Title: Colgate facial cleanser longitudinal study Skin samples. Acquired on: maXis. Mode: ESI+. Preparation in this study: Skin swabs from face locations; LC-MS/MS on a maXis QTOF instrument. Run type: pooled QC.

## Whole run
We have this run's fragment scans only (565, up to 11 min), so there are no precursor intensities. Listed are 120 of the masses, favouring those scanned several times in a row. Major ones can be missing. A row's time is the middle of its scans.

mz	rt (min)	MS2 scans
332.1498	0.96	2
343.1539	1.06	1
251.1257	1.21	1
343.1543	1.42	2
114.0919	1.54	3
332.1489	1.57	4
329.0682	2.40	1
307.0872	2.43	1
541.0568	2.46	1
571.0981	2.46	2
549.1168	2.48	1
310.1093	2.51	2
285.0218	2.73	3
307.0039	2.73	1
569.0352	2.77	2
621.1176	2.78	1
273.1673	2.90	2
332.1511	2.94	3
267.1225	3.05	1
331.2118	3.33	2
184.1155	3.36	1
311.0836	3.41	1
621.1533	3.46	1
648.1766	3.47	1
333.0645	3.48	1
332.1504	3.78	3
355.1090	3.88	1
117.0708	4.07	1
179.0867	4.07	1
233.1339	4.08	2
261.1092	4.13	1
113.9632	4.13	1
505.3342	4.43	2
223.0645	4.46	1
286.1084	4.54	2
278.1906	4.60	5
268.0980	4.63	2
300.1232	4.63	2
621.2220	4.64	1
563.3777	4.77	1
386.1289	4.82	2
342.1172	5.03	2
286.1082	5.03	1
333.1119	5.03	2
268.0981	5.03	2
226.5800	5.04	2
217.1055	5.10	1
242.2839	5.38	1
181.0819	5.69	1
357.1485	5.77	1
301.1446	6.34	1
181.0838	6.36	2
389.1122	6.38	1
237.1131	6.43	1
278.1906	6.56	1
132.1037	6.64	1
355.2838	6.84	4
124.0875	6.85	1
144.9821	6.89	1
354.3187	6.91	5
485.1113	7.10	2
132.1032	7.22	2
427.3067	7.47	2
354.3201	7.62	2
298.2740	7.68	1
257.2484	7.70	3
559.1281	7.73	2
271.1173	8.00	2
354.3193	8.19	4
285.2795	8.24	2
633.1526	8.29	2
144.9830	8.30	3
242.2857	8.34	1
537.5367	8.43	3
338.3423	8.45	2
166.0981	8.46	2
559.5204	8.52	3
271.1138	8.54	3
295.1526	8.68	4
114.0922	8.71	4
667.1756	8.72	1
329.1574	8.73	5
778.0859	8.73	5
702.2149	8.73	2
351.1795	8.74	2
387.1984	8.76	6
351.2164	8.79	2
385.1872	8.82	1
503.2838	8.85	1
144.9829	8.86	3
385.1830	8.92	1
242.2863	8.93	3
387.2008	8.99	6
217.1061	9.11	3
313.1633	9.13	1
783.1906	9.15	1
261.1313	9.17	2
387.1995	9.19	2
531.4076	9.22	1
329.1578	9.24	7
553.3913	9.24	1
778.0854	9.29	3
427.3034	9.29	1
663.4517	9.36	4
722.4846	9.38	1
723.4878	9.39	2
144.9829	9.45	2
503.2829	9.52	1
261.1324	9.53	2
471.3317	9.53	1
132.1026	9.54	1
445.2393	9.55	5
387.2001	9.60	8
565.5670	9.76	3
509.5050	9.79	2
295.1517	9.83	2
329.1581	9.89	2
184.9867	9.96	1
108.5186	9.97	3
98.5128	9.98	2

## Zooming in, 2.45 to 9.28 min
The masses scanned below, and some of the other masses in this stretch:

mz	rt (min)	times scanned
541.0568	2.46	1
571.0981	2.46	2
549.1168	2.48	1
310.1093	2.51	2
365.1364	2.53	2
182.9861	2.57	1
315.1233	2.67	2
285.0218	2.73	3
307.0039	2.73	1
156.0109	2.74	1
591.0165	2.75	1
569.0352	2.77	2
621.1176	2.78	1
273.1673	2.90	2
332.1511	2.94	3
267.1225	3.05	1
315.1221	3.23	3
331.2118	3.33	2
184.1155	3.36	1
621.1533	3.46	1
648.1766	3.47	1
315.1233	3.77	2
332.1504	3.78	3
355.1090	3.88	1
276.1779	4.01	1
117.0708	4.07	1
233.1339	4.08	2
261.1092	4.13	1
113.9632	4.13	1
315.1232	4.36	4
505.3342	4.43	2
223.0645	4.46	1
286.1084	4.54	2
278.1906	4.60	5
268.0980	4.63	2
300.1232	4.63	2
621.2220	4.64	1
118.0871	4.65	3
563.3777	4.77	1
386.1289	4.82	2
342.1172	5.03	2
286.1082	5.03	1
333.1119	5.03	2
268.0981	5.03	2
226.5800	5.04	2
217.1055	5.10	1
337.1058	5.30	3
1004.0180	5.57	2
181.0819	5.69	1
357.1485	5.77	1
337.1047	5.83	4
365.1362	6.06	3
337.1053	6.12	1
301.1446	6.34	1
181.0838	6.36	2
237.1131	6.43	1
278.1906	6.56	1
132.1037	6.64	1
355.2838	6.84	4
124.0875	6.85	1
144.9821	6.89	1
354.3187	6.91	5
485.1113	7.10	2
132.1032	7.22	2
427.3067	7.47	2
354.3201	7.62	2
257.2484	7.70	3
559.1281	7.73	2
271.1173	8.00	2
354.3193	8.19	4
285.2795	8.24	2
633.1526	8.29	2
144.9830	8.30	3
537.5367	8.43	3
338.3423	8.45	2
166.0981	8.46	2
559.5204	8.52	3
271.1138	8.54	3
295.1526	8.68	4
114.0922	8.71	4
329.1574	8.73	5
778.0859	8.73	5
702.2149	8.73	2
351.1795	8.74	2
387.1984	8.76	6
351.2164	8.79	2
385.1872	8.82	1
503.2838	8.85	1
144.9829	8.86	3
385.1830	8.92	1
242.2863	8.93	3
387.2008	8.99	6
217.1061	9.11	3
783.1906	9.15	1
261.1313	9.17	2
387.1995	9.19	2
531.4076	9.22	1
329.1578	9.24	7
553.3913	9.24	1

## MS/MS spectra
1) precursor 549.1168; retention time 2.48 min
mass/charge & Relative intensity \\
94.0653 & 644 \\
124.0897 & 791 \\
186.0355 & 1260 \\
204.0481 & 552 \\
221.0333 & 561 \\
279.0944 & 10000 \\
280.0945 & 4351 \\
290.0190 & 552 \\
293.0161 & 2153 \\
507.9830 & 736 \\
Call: Small ions: 94.0653 C6H8N+. Formula candidates: C24H25N2O11S+, score 0.10. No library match.

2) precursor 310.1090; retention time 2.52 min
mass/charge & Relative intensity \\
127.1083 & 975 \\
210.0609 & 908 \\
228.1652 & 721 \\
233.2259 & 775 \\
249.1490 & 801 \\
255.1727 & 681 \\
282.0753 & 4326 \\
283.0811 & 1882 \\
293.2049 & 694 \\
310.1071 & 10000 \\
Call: Ion C18H16NO4+, likely [M+H]+ of C18H15NO4; structure open. A better scan would help confirm this.
Annotated peaks:
  310.1071 precursor
  282.0753 C16H12NO4+ (loss of C2H4)
Ranked candidates for C18H15NO4 [M+H]+:
  ethyl 4-(1,3-dioxo-4H-isoquinolin-2-yl)benzoate, CCOC(=O)c1ccc(N2C(=O)Cc3ccccc3C2=O)cc1 (0.09)
  ethyl 2-(4-methylphenyl)-1,3-dioxoisoindole-5-carboxylate, CCOC(=O)c1ccc2c(c1)C(=O)N(c1ccc(C)cc1)C2=O (0.03)
  something else (0.88)

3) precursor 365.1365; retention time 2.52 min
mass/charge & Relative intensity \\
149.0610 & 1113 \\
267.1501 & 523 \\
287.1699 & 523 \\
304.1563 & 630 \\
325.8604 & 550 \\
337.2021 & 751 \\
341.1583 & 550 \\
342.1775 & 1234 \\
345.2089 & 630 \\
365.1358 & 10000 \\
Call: Tentative composition C20H22NaO5+. This ion alone may not settle the call.

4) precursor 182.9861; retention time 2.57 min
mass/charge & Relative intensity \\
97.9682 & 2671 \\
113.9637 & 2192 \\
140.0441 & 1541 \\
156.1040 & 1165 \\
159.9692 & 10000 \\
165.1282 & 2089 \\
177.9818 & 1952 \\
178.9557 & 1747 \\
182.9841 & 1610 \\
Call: Reads as inorganic or metal-containing ion.

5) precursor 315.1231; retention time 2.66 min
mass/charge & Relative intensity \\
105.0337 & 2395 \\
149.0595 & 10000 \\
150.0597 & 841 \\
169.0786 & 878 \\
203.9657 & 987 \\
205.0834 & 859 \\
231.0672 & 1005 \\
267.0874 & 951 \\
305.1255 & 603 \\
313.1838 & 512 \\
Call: [M+H]+ of C18H18O5; a weak lead is Diethylene glycol dibenzoate, O=C(OCCOCCOC(=O)c1ccccc1)c1ccccc1 or something close to it. A better scan would help confirm this.
Annotated peaks:
  149.0595 C9H9O2+
  105.0337 C7H5O+
Ranked candidates for C18H18O5 [M+H]+:
  Diethylene glycol dibenzoate, O=C(OCCOCCOC(=O)c1ccccc1)c1ccccc1 (0.34)
  something else (0.66)

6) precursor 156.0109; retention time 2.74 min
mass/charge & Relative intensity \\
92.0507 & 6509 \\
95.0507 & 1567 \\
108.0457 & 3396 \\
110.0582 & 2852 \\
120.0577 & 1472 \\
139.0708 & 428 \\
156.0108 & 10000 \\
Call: Tentative composition C6H6NO2S+. A better scan would help confirm this.

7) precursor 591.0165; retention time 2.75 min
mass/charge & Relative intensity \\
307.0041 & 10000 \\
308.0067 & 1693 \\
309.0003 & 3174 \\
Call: The ion is C20H18Cl2N8NaO4S2+.

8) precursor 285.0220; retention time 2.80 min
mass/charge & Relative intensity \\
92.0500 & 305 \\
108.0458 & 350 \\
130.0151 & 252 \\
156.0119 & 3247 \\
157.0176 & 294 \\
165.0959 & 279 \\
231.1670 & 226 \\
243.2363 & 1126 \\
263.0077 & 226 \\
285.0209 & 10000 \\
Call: [M+H]+ of C10H9ClN4O2S; a weak lead is Sulfaclozine, Nc1ccc(S(=O)(=O)Nc2cncc(Cl)n2)cc1 or something close to it. Likely class: Benzene and substituted derivatives. A better scan would help confirm this.
Annotated peaks:
  285.0209 precursor
  156.0119 C6H6NO2S+
  130.0151 C4H5ClN3+
  92.0500 C6H6N+

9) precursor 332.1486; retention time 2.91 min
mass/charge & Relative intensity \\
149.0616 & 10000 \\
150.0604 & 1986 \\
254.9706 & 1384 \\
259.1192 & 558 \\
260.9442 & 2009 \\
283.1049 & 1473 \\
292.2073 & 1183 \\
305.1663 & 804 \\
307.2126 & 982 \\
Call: Tentative composition C18H22NO5+. Some main peaks are unassigned, so the spectrum may be mixed.

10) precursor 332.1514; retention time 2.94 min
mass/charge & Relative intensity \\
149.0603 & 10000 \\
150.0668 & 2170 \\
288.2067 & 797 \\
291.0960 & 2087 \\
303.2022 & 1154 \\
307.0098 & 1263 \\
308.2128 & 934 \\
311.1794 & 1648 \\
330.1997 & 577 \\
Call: Tentative composition C18H22NO5+. A better scan would help confirm this.
Annotated peaks:
  149.0603 C9H9O2+

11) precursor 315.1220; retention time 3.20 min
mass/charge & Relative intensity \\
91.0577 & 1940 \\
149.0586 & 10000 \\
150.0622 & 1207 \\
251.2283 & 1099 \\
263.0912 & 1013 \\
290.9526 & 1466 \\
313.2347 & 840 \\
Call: Ion C18H19O5+, likely [M+H]+ of C18H18O5; structure open.
Annotated peaks:
  263.0912 C14H15O5+ (loss of C4H4)
  149.0586 C9H9O2+
Ranked candidates for C18H18O5 [M+H]+:
  Diethylene glycol dibenzoate, O=C(OCCOCCOC(=O)c1ccccc1)c1ccccc1 (0.20)
  something else (0.80)

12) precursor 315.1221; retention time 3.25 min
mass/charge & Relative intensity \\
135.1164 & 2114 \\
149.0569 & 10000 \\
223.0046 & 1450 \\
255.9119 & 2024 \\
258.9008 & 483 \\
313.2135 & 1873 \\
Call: Tentative composition C18H19O5+. A better scan would help confirm this. Some main peaks are unassigned, so the spectrum may be mixed.

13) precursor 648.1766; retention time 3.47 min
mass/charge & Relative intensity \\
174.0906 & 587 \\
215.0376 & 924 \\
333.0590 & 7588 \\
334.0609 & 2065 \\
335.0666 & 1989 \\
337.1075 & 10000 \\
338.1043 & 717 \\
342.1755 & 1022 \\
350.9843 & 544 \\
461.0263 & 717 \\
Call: Formula candidates: C26H34NO18+, score 0.23. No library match.

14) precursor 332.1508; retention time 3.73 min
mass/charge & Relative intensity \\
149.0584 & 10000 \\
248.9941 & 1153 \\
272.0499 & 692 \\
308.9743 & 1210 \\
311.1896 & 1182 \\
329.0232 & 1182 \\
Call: Tentative composition C18H22NO5+. A better scan would help confirm this.
Annotated peaks:
  149.0584 C9H9O2+

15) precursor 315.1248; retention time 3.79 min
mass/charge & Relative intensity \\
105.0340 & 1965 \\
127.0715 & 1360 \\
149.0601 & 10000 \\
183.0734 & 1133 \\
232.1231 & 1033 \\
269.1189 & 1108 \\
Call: Tentative composition C18H19O5+. A better scan would help confirm this.
Annotated peaks:
  269.1189 C17H17O3+ (loss of CH2O2)
  149.0601 C9H9O2+
  105.0340 C7H5O+

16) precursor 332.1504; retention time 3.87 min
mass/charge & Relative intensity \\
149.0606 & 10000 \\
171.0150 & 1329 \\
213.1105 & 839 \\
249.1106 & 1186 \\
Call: Tentative composition C18H22NO5+. A better scan would help confirm this.
Annotated peaks:
  249.1106 C14H17O4+ (loss of C4H5NO)
  213.1105 C11H17O4+
  149.0606 C9H9O2+
Ranked candidates for C18H18O5 [M+NH4]+:
  Diethylene glycol dibenzoate, O=C(OCCOCCOC(=O)c1ccccc1)c1ccccc1 (0.25)
  something else (0.75)

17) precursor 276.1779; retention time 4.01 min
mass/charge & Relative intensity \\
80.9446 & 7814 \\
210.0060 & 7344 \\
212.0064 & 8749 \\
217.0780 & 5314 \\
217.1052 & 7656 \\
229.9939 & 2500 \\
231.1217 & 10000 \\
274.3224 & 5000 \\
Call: Mass differences fit C2H7N to 231.1217, C3H9N to 217.1052. No formula scored well. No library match.

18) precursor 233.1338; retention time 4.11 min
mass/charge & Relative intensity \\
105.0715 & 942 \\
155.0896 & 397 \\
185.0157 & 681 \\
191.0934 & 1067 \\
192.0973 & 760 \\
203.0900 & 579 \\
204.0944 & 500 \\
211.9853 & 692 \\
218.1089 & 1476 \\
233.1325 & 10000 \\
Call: The ion is C18H17+. A better scan would help confirm this.

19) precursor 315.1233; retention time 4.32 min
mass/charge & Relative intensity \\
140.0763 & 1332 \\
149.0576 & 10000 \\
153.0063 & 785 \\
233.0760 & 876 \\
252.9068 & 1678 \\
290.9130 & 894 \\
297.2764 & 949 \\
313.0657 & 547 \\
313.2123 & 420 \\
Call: Tentative composition C18H19O5+. A better scan would help confirm this. Some main peaks are unassigned, so the spectrum may be mixed.

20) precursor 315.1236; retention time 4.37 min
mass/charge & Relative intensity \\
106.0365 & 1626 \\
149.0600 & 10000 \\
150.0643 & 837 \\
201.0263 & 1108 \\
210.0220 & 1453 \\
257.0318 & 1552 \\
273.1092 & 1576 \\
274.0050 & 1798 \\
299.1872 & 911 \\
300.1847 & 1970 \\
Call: Tentative composition C18H19O5+. A better scan would help confirm this.

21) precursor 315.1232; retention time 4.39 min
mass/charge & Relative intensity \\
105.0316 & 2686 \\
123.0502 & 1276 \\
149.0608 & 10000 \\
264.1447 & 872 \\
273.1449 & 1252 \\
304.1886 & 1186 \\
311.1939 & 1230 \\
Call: Tentative composition C18H19O5+. A better scan would help confirm this.

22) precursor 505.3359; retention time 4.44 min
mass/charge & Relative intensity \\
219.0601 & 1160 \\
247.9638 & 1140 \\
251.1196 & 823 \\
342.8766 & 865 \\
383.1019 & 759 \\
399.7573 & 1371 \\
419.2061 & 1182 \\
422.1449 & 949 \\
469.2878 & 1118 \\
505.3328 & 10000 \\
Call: Tentative composition C24H50NaO9+. This ion alone may not settle the call.

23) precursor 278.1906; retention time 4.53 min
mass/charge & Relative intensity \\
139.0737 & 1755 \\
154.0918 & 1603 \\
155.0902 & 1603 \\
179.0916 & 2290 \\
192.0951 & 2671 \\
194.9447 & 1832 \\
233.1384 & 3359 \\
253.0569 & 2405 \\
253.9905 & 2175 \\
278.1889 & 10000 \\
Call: Tentative composition C20H24N+.

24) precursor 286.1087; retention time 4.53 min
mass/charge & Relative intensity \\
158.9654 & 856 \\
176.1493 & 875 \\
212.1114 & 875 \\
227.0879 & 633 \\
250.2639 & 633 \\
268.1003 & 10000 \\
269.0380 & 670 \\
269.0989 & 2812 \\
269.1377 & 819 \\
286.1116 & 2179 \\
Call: Tentative composition C16H16NO4+. A better scan would help confirm this.

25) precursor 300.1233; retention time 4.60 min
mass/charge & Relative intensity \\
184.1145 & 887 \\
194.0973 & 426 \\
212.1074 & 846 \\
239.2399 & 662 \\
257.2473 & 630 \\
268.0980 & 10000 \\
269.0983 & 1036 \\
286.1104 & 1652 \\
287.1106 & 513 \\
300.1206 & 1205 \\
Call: Mass differences fit CH4O to 268.0980. Formula candidates: C17H18NO4+, score 0.44. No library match.

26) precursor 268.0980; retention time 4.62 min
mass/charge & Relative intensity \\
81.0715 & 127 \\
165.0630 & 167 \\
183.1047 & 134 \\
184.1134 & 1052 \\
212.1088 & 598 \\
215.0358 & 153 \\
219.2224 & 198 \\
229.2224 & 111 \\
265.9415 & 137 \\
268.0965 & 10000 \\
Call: The ion is C16H14NO3+. A better scan would help confirm this.

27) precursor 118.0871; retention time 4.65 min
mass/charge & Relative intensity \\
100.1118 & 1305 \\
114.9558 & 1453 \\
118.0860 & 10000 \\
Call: Tentative composition C5H12NO2+. A better scan would help confirm this.

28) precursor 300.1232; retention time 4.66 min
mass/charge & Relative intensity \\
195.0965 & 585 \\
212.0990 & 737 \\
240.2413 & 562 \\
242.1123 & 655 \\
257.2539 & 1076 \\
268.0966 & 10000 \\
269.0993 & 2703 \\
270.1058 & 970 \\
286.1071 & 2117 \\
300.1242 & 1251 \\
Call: Ion C17H18NO4+, likely [M+H]+ of C17H17NO4; structure open. A better scan would help confirm this.
Annotated peaks:
  300.1242 precursor
  286.1071 C16H16NO4+ (loss of CH2)
  268.0966 C16H14NO3+ (loss of CH4O)
Ranked candidates for C17H17NO4 [M+H]+:
  COC(=O)c1cc2cc3c4c(c2oc1=O)CCCN4CCC3 (in silico) (0.18)
  something else (0.82)

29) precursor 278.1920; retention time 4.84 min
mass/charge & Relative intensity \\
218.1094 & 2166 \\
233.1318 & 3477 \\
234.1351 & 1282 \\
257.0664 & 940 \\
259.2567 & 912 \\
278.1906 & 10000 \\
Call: Tentative composition C20H24N+.
Annotated peaks:
  278.1906 precursor
  233.1318 C18H17+ (loss of C2H7N)
Ranked candidates for C20H23N [M+H]+:
  Amitriptyline, CN(C)CCC=C1c2ccccc2CCc2ccccc21 (0.13)
  something else (0.87)

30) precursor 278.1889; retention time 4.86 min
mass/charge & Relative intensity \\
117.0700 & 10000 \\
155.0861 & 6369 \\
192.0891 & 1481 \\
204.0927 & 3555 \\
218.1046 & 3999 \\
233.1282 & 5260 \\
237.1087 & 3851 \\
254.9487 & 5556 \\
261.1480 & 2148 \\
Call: Small ions: 155.0861 C12H11+, 117.0700 C9H9+. No formula scored well. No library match.

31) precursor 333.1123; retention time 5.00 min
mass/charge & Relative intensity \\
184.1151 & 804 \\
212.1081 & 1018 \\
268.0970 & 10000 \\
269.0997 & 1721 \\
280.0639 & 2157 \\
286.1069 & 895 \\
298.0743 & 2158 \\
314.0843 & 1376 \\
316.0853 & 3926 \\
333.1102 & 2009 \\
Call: Reads as metal adduct ion.

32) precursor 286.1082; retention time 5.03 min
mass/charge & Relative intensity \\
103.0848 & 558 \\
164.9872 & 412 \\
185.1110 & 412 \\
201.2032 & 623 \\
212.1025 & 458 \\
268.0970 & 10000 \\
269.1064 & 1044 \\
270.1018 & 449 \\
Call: [M+H]+ of C16H15NO4; best candidate, uncertain: Coumarin 343, O=C(O)c1cc2cc3c4c(c2oc1=O)CCCN4CCC3. Likely class: Coumarins and derivatives.
Annotated peaks:
  268.0970 C16H14NO3+ (loss of H2O)
Ranked candidates for C16H15NO4 [M+H]+:
  Coumarin 343, O=C(O)c1cc2cc3c4c(c2oc1=O)CCCN4CCC3 (0.50)
  something else (0.50)

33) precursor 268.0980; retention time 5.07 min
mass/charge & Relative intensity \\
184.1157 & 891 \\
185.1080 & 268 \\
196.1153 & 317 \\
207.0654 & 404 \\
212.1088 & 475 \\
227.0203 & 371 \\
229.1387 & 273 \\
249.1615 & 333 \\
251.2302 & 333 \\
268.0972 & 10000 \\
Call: Appears at about the same time as scan 32, and together they fit one molecule, C16H15NO4, as [M+H]+ there and [M+H-H2O]+ here. That would make the ion C16H14NO3+.

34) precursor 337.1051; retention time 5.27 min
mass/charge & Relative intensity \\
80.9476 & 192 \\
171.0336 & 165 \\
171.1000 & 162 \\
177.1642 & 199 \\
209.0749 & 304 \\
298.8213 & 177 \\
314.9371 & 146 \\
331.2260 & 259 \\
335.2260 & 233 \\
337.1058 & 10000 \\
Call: Tentative composition C18H18NaO5+. This ion alone may not settle the call.

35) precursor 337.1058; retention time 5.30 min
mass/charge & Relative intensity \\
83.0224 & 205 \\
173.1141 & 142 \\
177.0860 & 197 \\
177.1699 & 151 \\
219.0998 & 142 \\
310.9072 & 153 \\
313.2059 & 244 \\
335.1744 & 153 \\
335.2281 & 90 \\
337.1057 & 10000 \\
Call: Tentative composition C18H18NaO5+. This ion alone may not settle the call.

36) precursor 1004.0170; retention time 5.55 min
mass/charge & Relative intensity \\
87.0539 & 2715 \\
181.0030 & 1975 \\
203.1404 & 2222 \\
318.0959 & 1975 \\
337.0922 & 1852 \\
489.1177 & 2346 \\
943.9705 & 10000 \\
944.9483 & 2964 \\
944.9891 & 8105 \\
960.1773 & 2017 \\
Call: Mass differences fit C3H9N to 944.9483. Small ions: 87.0539 C3H7N2O+. No formula scored well. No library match.

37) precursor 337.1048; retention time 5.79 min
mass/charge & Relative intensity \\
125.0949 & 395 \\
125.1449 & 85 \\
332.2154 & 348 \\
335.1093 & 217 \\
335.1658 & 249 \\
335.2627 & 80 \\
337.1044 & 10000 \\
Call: Tentative composition C18H18NaO5+. This ion alone may not settle the call.

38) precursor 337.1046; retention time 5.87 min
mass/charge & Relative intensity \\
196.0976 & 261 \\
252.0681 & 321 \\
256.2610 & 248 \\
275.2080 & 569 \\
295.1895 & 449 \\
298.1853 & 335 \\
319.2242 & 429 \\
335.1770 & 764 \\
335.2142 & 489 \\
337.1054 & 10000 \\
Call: Tentative composition C18H18NaO5+. This ion alone may not settle the call.

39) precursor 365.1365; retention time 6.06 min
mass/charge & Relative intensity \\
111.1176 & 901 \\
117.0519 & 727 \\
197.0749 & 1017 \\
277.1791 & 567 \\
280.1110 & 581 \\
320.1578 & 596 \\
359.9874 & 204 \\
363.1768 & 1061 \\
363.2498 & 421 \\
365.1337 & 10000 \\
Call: The ion is C20H22NaO5+. This ion alone may not settle the call.

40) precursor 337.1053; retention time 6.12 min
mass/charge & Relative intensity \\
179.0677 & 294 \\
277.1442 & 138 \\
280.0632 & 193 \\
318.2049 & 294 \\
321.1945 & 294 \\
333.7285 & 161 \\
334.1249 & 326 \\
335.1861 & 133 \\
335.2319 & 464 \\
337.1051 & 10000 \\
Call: Tentative composition C18H18NaO5+. This ion alone may not settle the call.

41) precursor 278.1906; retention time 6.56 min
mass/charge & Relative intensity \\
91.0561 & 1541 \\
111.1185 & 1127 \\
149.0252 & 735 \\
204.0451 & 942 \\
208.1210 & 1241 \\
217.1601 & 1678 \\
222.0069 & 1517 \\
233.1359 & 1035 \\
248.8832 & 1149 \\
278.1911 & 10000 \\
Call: Tentative composition C20H24N+. The call may need more than this one scan.

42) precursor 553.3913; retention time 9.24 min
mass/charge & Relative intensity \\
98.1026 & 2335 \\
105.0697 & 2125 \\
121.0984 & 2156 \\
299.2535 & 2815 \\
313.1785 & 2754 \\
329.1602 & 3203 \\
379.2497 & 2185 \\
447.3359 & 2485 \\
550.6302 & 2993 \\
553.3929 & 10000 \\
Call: Tentative composition C30H58NaO5S+. This ion alone may not settle the call. Some main peaks are unassigned, so the spectrum may be mixed.

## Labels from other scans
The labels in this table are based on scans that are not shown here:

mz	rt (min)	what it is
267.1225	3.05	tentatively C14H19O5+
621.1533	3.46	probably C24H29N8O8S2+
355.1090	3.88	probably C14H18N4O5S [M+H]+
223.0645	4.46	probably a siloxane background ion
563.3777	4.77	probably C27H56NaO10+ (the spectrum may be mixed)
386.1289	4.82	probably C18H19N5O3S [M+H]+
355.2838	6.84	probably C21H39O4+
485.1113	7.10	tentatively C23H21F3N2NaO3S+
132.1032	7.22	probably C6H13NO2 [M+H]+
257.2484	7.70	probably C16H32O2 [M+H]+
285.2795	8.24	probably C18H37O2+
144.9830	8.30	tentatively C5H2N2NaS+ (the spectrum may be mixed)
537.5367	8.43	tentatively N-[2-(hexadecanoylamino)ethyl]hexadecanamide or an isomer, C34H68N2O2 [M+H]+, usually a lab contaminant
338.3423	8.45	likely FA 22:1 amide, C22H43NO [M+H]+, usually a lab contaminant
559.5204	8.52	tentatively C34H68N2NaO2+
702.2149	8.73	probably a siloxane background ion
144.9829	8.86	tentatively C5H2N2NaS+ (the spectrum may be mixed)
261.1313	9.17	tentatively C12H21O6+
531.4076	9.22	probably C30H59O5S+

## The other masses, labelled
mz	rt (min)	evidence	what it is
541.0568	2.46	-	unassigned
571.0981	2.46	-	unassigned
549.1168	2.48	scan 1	unassigned
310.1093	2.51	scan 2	probably C18H15NO4 [M+H]+
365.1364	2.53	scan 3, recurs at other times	tentatively C20H22NaO5+ (perhaps background, or a peak's tail)
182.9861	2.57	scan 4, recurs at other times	probably an inorganic or metal-containing ion (perhaps background, or a peak's tail)
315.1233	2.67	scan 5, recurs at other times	tentatively Diethylene glycol dibenzoate or an isomer, C18H18O5 [M+H]+, usually a lab contaminant (perhaps background, or a peak's tail)
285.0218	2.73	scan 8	tentatively Sulfaclozine or an isomer, C10H9ClN4O2S [M+H]+, often an added standard
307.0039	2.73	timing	probably [M+Na]+ of the molecule that gives 285.0218 (tentatively Sulfaclozine or an isomer), often an added standard
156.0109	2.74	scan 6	tentatively C6H6NO2S+
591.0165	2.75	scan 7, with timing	probably [2M+Na]+ of the molecule that gives 285.0218 (tentatively Sulfaclozine or an isomer), often an added standard
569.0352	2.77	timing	probably [2M+H]+ of the molecule that gives 285.0218 (tentatively Sulfaclozine or an isomer), often an added standard
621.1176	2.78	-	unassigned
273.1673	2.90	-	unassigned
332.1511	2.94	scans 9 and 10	tentatively C18H22NO5+ (the spectrum may be mixed)
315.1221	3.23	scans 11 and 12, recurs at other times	probably C18H18O5 [M+H]+ (perhaps background, or a peak's tail)
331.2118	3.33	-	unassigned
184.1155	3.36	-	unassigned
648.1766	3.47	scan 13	unassigned
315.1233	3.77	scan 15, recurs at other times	tentatively C18H19O5+ (perhaps background, or a peak's tail)
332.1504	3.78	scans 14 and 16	tentatively C18H22NO5+
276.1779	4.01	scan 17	unassigned
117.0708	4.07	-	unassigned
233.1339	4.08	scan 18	probably C18H17+
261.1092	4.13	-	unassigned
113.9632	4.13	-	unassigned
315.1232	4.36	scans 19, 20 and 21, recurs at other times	tentatively C18H19O5+ (the spectrum may be mixed) (perhaps background, or a peak's tail)
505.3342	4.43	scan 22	tentatively C24H50NaO9+
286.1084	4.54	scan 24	tentatively C16H16NO4+
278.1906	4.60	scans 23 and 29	tentatively C20H24N+
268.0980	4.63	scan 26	probably C16H14NO3+
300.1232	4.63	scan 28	probably C17H17NO4 [M+H]+
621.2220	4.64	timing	probably [2M+Na]+ of the molecule that gives 300.1232 (C17H17NO4)
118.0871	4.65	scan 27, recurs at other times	tentatively C5H12NO2+ (perhaps background, or a peak's tail)
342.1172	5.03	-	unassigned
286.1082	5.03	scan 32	tentatively Coumarin 343, C16H15NO4 [M+H]+, usually a lab contaminant
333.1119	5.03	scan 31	probably a metal adduct ion
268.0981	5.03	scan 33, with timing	probably [M+H-H2O]+ of the molecule that gives 286.1082 (tentatively Coumarin 343), usually a lab contaminant
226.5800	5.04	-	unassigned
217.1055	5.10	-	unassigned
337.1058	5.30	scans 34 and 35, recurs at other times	tentatively C18H18NaO5+ (perhaps background, or a peak's tail)
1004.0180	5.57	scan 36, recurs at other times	unassigned (perhaps background, or a peak's tail)
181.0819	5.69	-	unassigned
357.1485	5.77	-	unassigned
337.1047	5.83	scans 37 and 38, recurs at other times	tentatively C18H18NaO5+ (perhaps background, or a peak's tail)
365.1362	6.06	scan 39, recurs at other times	probably C20H22NaO5+ (perhaps background, or a peak's tail)
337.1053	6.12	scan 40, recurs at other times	tentatively C18H18NaO5+ (perhaps background, or a peak's tail)
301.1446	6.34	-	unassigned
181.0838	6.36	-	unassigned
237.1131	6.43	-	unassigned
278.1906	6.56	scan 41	tentatively C20H24N+
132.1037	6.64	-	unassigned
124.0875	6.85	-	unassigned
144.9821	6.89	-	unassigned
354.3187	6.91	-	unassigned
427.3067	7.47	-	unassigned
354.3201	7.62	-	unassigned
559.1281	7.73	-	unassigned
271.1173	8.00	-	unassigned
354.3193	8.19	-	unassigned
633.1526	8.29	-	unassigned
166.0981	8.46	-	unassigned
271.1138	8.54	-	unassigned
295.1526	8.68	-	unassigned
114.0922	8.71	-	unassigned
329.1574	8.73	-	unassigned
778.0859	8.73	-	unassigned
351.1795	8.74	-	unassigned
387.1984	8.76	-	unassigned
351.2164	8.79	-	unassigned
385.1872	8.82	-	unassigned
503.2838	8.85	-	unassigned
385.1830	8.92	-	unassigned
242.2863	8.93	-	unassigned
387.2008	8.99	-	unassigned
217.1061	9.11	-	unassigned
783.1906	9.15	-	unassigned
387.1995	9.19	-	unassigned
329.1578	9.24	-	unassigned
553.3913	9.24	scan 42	tentatively C30H58NaO5S+ (the spectrum may be mixed)

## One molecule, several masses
- At 2.73 min, 4 masses probably come from one molecule, tentatively Sulfaclozine or an isomer (C10H9ClN4O2S), often an added standard: 285.0218 [M+H]+, 307.0039 [M+Na]+, 569.0352 [2M+H]+ and 591.0165 [2M+Na]+.
- At 4.63 min, 2 masses probably come from one molecule, C17H17NO4: 300.1232 [M+H]+ and 621.2220 [2M+Na]+.
- At 5.03 min, 2 masses probably come from one molecule, tentatively Coumarin 343 (C16H15NO4), usually a lab contaminant: 286.1082 [M+H]+ and 268.0981 [M+H-H2O]+.